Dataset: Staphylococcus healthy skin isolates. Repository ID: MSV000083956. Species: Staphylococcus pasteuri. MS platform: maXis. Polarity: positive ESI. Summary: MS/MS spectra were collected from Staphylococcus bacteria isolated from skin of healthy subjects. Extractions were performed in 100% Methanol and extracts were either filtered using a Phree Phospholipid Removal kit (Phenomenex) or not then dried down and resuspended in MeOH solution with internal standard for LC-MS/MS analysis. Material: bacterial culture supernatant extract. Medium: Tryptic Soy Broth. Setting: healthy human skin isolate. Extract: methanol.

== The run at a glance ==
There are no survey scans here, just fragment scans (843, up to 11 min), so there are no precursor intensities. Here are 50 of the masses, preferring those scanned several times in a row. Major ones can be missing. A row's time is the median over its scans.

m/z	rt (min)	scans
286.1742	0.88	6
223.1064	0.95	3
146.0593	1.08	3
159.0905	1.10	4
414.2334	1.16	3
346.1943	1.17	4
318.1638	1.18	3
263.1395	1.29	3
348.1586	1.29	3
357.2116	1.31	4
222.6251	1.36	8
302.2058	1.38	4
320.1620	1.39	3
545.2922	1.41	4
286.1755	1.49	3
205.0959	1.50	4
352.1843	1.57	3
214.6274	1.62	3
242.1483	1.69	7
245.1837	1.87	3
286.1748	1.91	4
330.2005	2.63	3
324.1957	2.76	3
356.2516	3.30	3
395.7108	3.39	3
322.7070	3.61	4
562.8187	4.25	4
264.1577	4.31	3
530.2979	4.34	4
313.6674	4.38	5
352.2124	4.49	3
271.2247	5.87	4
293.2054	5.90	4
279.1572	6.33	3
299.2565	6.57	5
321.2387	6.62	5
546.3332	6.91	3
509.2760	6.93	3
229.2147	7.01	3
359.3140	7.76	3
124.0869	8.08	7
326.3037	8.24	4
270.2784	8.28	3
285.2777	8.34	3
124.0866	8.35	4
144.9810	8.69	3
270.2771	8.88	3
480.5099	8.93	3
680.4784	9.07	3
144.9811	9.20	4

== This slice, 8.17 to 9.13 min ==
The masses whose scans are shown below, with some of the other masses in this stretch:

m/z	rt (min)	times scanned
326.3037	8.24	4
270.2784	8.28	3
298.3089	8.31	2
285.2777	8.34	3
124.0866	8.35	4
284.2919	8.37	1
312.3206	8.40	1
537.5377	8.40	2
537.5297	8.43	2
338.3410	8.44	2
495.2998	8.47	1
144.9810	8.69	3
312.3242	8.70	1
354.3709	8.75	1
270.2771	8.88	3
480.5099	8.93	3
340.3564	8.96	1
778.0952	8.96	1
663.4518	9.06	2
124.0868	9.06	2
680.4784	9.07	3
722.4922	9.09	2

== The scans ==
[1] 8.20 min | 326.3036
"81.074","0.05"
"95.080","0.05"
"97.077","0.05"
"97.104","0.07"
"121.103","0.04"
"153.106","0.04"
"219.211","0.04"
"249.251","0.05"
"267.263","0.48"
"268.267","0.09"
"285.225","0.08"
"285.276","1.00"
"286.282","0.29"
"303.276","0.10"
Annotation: Composition C20H40NO2+; not identified further. A better scan would help confirm this.
Peak formulas, by exact mass: 285.276: C18H37O2+

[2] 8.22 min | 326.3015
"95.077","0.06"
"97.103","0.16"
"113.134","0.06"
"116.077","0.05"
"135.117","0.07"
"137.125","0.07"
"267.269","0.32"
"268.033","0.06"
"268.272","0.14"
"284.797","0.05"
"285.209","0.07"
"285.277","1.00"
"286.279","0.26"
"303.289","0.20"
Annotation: Composition C20H40NO2+; not identified further.
Peak formulas, by exact mass: 113.134: C8H17+; 135.117: C10H15+; 267.269: C18H35O+; 285.277: C18H37O2+

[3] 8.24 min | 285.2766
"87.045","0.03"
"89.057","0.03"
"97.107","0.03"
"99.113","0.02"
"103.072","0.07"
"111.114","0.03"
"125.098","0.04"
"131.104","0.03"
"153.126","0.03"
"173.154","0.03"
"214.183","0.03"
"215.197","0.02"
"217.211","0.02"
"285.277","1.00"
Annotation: Composition C18H37O2+; not identified further. A better scan would help confirm this.

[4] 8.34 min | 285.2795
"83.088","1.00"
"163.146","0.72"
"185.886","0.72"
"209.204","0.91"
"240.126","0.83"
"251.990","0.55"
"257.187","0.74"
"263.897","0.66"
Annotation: Ion formula probably C18H37O2+. A better scan would help confirm this.

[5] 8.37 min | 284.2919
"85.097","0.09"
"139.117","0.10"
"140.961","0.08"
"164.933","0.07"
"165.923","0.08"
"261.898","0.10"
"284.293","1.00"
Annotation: Ion formula probably C18H38NO+. A better scan would help confirm this.

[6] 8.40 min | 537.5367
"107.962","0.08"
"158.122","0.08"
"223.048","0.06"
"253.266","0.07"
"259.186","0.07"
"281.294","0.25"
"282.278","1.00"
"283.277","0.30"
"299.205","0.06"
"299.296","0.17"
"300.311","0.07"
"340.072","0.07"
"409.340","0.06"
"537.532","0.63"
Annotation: [M+H]+ of C34H68N2O2; a weak lead is N-[2-(hexadecanoylamino)ethyl]hexadecanamide, CCCCCCCCCCCCCCCC(=O)NCCNC(=O)CCCCCCCCCCCCCCC or something close to it. A better scan would help confirm this.
Peak formulas, by exact mass: 253.266: C16H33N2+; 281.294: C18H37N2+; 282.278: C18H36NO+; 299.296: C19H39O2+; 537.532: C34H69N2O2+ (precursor)

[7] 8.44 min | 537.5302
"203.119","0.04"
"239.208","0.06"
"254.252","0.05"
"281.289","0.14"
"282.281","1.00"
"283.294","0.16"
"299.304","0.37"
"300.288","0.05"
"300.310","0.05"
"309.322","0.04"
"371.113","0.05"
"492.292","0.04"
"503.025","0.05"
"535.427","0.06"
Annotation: [M+H]+ of C34H68N2O2; a weak lead is N-[2-(hexadecanoylamino)ethyl]hexadecanamide, CCCCCCCCCCCCCCCC(=O)NCCNC(=O)CCCCCCCCCCCCCCC or something close to it. Class: Fatty Acyls. A better scan would help confirm this.
Peak formulas, by exact mass: 282.281: C18H36NO+; 299.304: C18H39N2O+; 300.288: C18H38NO2+

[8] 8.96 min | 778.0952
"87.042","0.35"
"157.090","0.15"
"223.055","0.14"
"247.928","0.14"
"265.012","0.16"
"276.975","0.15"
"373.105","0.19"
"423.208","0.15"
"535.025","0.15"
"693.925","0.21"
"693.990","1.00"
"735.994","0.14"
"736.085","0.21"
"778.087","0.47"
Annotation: Precursor loses C2H2O to 736.085. Small ions: 87.042 C4H7O2+.

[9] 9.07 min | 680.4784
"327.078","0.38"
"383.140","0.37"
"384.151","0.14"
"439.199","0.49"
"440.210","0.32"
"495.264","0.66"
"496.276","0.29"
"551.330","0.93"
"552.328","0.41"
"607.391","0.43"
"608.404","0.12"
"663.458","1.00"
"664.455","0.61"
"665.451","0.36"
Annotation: Composition C42H67NO4P+; not identified further. Class: Organic phosphoric acids and derivatives.
Peak formulas, by exact mass: 383.140: C22H24O4P+; 439.199: C26H32O4P+; 495.264: C30H40O4P+; 551.330: C34H48O4P+; 552.328: C33H47NO4P+; 607.391: C38H56O4P+; 663.458: C42H64O4P+; 664.455: C41H63NO4P+

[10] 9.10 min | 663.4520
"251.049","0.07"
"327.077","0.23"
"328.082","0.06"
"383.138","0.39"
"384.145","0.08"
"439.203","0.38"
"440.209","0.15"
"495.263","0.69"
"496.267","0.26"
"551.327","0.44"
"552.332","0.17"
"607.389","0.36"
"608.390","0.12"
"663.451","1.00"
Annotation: [M+H]+, C42H63O4P, CC(C)(C)c1ccc(OP(=O)(Oc2ccc(C(C)(C)C)cc2C(C)(C)C)Oc2ccc(C(C)(C)C)cc2C(C)(C)C)c(C(C)(C)C)c1, Tris(2,4-di-tert-butylphenyl)phosphate [level 2]. Belongs to Organic acids and derivatives > Organic phosphoric acids and derivatives.
Peak formulas, by exact mass: 383.138: C22H24O4P+; 439.203: C26H32O4P+; 495.263: C30H40O4P+; 551.327: C34H48O4P+; 607.389: C38H56O4P+; 663.451: C42H64O4P+ (precursor)

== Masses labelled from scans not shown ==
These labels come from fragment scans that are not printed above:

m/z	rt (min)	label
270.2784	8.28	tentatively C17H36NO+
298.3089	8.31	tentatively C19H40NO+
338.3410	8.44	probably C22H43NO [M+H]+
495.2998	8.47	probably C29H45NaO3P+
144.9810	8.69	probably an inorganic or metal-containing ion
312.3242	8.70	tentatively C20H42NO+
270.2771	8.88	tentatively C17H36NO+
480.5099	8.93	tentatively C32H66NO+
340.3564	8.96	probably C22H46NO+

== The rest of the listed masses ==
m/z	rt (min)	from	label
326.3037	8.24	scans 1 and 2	probably C20H40NO2+
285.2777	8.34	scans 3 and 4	probably C18H37O2+
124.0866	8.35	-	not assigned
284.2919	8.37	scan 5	tentatively C18H38NO+
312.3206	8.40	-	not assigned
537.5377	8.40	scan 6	tentatively N-[2-(hexadecanoylamino)ethyl]hexadecanamide or an isomer, C34H68N2O2 [M+H]+, usually a lab contaminant
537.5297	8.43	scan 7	tentatively N-[2-(hexadecanoylamino)ethyl]hexadecanamide or an isomer, C34H68N2O2 [M+H]+, usually a lab contaminant
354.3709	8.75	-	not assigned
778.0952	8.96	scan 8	not assigned
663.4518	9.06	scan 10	putatively Tris(2,4-di-tert-butylphenyl)phosphate, C42H63O4P [M+H]+, usually a lab contaminant
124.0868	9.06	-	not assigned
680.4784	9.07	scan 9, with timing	probably [M+NH4]+ of the molecule that gives 663.4518 (putatively Tris(2,4-di-tert-butylphenyl)phosphate), usually a lab contaminant
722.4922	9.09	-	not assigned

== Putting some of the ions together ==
- At 9.06 min, 2 masses probably come from one molecule, putatively Tris(2,4-di-tert-butylphenyl)phosphate (C42H63O4P), usually a lab contaminant: 663.4518 [M+H]+ and 680.4784 [M+NH4]+.